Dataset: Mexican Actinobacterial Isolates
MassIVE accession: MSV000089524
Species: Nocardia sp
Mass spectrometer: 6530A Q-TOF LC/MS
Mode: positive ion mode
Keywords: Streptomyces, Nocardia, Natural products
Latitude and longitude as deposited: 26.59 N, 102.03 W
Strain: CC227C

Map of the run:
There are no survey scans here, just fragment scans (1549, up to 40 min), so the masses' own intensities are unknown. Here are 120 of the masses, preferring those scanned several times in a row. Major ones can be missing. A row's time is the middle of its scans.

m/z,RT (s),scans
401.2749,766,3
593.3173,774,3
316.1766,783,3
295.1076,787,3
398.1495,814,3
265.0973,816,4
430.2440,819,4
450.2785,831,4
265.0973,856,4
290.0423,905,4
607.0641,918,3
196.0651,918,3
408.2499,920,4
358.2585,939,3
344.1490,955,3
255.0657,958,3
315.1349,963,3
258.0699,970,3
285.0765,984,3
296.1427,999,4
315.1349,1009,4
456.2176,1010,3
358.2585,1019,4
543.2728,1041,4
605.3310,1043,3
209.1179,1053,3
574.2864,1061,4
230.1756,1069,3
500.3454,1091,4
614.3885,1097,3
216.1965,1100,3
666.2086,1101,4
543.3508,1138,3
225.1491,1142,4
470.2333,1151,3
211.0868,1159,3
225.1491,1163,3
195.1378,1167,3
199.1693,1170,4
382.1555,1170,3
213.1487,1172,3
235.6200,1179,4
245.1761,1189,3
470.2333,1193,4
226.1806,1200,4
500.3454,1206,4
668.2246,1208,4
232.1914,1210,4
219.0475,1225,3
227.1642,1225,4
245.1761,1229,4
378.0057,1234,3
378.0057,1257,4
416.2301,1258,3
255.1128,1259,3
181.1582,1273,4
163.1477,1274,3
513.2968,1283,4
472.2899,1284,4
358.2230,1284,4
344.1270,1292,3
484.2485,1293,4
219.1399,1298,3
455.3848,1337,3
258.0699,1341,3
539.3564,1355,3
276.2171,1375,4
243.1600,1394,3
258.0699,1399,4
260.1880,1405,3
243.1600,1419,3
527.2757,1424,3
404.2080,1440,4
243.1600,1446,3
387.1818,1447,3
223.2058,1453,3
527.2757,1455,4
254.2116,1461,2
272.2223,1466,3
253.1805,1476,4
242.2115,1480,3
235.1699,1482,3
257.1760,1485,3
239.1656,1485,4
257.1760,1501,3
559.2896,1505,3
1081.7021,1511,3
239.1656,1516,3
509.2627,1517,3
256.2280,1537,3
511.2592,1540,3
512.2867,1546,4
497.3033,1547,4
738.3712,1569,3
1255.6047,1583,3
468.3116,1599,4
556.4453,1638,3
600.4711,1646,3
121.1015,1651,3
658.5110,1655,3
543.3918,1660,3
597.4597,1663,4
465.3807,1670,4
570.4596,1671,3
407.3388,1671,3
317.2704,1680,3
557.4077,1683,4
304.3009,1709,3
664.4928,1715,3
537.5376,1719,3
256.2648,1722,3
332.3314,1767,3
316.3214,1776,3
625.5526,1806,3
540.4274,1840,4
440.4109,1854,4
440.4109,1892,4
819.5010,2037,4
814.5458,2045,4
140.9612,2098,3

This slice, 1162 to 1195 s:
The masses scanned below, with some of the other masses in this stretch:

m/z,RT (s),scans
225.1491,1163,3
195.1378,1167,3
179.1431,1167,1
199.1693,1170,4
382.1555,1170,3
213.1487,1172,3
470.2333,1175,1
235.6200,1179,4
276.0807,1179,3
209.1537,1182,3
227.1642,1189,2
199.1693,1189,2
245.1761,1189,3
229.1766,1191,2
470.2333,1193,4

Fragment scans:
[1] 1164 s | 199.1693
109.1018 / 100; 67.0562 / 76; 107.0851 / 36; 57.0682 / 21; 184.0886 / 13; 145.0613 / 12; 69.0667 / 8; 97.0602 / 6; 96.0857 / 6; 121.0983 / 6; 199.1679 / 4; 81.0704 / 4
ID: Ion formula C12H23O2+; adduct and structure open. A better scan would help confirm this.
Peak formulas, by exact mass: 199.1679 = C12H23O2+ precursor; 109.1018 = C8H13+; 107.0851 = C8H11+; 81.0704 = C6H9+; 57.0682 = C4H9+

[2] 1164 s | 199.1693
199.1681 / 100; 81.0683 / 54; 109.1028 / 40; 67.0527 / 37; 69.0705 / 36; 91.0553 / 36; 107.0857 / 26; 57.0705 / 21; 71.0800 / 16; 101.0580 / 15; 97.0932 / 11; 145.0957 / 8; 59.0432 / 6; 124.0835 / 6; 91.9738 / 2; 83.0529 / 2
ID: Ion formula C12H23O2+; adduct and structure open.
Peak formulas, by exact mass: 199.1681 = C12H23O2+ precursor; 109.1028 = C8H13+; 107.0857 = C8H11+; 101.0580 = C5H9O2+; 91.0553 = C7H7+; 81.0683 = C6H9+; 69.0705 = C5H9+; 67.0527 = C5H7+; 57.0705 = C4H9+

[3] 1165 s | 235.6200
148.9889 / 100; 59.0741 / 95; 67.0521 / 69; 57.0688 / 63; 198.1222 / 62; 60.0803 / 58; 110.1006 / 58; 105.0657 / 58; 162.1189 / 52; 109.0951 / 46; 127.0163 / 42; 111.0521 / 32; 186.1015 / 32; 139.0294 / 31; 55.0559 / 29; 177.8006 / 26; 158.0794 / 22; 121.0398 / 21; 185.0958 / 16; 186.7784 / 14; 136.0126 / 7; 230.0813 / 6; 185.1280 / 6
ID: No formula scored well. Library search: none.

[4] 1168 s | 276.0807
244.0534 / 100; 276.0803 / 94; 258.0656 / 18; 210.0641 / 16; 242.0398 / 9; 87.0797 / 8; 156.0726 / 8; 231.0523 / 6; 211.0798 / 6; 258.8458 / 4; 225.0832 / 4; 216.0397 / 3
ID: [M+H]+ of C13H13N3O2S; a weak lead is Collismycin A, COc1cc(-c2ccccn2)nc(C=NO)c1SC or something close to it. Class: Pyridines and derivatives.
Peak formulas, by exact mass: 276.0803 = C13H14N3O2S+ precursor; 244.0534 = C12H10N3OS+; 242.0398 = C12H8N3OS+; 210.0641 = C12H8N3O+
Possible structures for C13H13N3O2S [M+H]+ (probability): Collismycin A, COc1cc(-c2ccccn2)nc(C=NO)c1SC: 0.34; other: 0.66

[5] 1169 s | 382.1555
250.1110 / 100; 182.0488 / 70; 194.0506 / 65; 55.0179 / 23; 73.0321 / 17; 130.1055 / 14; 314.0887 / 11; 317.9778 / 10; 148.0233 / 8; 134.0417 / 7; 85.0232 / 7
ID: Tentative composition C16H24N5O4S+.
Peak formulas, by exact mass: 314.0887 = C11H16N5O4S+; 250.1110 = C11H16N5S+; 55.0179 = C3H3O+
Possible structures for C16H23N5O4S [M+H]+ (probability): CSc1nc(NCC=C(C)C)c2ncn(C3OC(CO)C(O)C3O)c2n1: 0.18; C=C(C)CCNc1nc(SC)nc2c1ncn2C1OC(CO)C(O)C1O: 0.14; CSc1nc(NC=CC(C)C)c2ncn(C3OC(CO)C(O)C3O)c2n1: 0.03; other: 0.65

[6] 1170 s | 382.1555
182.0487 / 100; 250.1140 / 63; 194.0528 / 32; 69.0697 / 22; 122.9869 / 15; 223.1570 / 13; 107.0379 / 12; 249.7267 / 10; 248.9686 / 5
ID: [M+H]+ of C16H23N5O4S, probably CSc1nc(NCC=C(C)C)c2ncn(C3OC(CO)C(O)C3O)c2n1. Class: Purine nucleosides.
Peak formulas, by exact mass: 250.1140 = C11H16N5S+ from *n1cnc2c(NCC=C(C)C)nc(SC)nc21; 69.0697 = C5H9+ from *CC=C(C)C
Possible structures for C16H23N5O4S [M+H]+ (probability): CSc1nc(NCC=C(C)C)c2ncn(C3OC(CO)C(O)C3O)c2n1: 0.76; other: 0.24

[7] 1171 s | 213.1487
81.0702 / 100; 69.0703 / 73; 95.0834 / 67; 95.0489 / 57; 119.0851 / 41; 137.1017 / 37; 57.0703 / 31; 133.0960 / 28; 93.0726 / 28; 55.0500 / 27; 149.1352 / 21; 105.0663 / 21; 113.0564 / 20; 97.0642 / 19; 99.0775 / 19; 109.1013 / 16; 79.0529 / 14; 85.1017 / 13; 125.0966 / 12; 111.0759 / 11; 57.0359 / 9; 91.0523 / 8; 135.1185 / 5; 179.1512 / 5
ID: Ion formula C12H21O3+; adduct and structure open.
Peak formulas, by exact mass: 125.0966 = C8H13O+; 119.0851 = C9H11+; 109.1013 = C8H13+; 97.0642 = C6H9O+; 95.0489 = C6H7O+; 91.0523 = C7H7+; 85.1017 = C6H13+; 81.0702 = C6H9+; 79.0529 = C6H7+; 69.0703 = C5H9+; 57.0703 = C4H9+
Possible structures for C12H20O3 [M+H]+ (probability): (6-methyl-2-oxo-3-propan-2-ylcyclohexyl)methyl formate, CC(C)C1CCC(C)C(COC=O)C1=O: 0.12; other: 0.88

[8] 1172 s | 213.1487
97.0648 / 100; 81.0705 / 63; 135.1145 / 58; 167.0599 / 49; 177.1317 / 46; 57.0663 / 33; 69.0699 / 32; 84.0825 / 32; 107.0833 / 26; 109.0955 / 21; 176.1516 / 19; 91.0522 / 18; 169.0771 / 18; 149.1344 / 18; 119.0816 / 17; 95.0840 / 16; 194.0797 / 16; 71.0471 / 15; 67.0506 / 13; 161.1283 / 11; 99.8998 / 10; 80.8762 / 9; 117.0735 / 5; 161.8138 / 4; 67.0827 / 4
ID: Low-mass fragments fit 81.0705 C6H9+, 69.0699 C5H9+. No formula scored well. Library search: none.

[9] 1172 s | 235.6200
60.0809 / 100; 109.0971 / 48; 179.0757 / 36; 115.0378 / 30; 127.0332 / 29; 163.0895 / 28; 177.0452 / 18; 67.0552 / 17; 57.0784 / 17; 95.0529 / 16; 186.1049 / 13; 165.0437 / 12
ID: No formula scored well. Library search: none.

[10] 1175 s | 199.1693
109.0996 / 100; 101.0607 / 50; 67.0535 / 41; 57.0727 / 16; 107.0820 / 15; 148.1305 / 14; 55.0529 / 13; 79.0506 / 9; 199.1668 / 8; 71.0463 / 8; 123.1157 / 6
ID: Ion formula C12H23O2+; adduct and structure open. A better scan would help confirm this.
Peak formulas, by exact mass: 199.1668 = C12H23O2+ precursor; 123.1157 = C9H15+; 109.0996 = C8H13+; 101.0607 = C5H9O2+; 67.0535 = C5H7+; 55.0529 = C4H7+

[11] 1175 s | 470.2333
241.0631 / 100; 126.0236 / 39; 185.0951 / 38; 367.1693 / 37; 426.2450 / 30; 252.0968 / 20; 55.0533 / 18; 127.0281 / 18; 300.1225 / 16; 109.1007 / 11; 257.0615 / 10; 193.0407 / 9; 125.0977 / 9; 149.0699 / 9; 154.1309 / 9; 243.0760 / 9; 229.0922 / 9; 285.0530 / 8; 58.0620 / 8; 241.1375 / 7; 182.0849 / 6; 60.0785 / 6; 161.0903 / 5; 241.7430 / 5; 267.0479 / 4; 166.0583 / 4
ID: Precursor loses CO2 to 426.2450. Low-mass fragments fit 125.0977 C8H13O+, 55.0533 C4H7+. No formula scored well. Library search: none.

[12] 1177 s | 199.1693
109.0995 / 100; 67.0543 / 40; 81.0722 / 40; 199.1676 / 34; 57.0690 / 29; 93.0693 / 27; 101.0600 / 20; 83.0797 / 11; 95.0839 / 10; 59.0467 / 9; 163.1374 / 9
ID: Ion formula C12H23O2+; adduct and structure open.
Peak formulas, by exact mass: 199.1676 = C12H23O2+ precursor; 109.0995 = C8H13+; 101.0600 = C5H9O2+; 95.0839 = C7H11+; 93.0693 = C7H9+; 67.0543 = C5H7+; 57.0690 = C4H9+

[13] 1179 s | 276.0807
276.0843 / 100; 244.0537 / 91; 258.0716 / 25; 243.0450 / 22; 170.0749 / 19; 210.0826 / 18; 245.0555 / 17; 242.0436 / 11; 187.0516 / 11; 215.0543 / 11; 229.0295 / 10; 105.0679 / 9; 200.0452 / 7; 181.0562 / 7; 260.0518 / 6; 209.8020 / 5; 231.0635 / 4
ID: Precursor loses H2O to 258.0716, CH4O to 244.0537. Tentative formulas, best first: C13H14N3O2S+, score 0.76; C12H19ClNO2S+, score 0.16. The first would be C13H13N3O2S as [M+H]+. Under C13H14N3O2S+: fragments: 258.0716 C13H12N3OS+, 244.0537 C12H10N3OS+, 200.0452 C10H6N3O2+, 105.0679 C8H9+. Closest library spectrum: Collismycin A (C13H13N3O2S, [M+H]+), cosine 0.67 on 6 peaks; too weak to name it.

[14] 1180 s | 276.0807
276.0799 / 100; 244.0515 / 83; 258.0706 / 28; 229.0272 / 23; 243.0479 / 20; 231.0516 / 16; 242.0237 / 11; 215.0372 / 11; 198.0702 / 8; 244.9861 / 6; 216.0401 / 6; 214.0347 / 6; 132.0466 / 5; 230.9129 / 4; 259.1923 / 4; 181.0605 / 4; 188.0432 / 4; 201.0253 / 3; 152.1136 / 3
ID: [M+H]+ of C13H13N3O2S, probably Collismycin A, COc1cc(-c2ccccn2)nc(C=NO)c1SC.
Peak formulas, by exact mass: 276.0799 = C13H14N3O2S+ precursor; 258.0706 = C13H12N3OS+; 244.0515 = C12H10N3OS+; 188.0432 = C9H6N3O2+; 132.0466 = C5H10NOS+
Possible structures for C13H13N3O2S [M+H]+ (probability): Collismycin A, COc1cc(-c2ccccn2)nc(C=NO)c1SC: 0.83; other: 0.17

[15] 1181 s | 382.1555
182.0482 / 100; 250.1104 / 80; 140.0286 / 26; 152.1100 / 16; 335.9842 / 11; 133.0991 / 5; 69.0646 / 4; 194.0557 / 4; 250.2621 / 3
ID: [M+H]+ of C16H23N5O4S, probably CSc1nc(NCC=C(C)C)c2ncn(C3OC(CO)C(O)C3O)c2n1.
Peak formulas, by exact mass: 140.0286 = C5H6N3S+; 133.0991 = C10H13+
Possible structures for C16H23N5O4S [M+H]+ (probability): CSc1nc(NCC=C(C)C)c2ncn(C3OC(CO)C(O)C3O)c2n1: 0.72; other: 0.28

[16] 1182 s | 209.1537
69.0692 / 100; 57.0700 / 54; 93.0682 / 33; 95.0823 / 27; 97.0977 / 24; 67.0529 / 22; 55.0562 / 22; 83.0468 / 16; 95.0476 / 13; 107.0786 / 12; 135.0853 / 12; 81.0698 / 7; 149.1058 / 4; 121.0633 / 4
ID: Ion formula C13H21O2+; adduct and structure open.
Peak formulas, by exact mass: 121.0633 = C8H9O+; 95.0476 = C6H7O+; 93.0682 = C7H9+; 81.0698 = C6H9+; 69.0692 = C5H9+; 67.0529 = C5H7+; 57.0700 = C4H9+

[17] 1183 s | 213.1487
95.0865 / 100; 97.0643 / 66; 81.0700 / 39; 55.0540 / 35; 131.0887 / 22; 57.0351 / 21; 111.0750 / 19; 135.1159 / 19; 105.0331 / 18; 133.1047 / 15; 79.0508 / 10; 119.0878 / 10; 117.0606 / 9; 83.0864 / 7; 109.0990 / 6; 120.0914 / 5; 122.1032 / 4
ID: Ion formula C12H21O3+; adduct and structure open.
Peak formulas, by exact mass: 135.1159 = C10H15+; 105.0331 = C7H5O+; 97.0643 = C6H9O+; 95.0865 = C7H11+; 83.0864 = C6H11+; 81.0700 = C6H9+; 57.0351 = C3H5O+; 55.0540 = C4H7+

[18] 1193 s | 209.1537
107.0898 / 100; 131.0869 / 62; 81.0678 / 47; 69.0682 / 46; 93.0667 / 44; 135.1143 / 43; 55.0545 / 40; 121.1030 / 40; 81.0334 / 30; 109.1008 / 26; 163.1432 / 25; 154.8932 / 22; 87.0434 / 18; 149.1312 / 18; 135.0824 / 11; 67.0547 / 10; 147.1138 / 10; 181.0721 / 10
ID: Ion formula C13H21O2+; adduct and structure open. Much of the strong signal is not assigned to this ion.

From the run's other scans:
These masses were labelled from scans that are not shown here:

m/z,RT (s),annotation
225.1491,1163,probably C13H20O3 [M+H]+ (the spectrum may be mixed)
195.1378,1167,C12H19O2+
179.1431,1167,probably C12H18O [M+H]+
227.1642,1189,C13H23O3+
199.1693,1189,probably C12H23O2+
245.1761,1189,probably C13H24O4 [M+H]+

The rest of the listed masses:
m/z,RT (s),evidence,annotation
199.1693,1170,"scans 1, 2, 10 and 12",probably C12H23O2+
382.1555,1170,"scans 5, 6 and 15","likely CSc1nc(NCC=C(C)C)c2ncn(C3OC(CO)C(O)C3O)c2n1, C16H23N5O4S [M+H]+"
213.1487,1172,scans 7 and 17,C12H21O3+
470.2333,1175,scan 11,no label
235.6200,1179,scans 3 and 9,no label
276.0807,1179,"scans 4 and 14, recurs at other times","likely Collismycin A, C13H13N3O2S [M+H]+ (perhaps background, or a peak's tail)"
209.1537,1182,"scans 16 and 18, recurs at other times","C13H21O2+ (perhaps background, or a peak's tail)"
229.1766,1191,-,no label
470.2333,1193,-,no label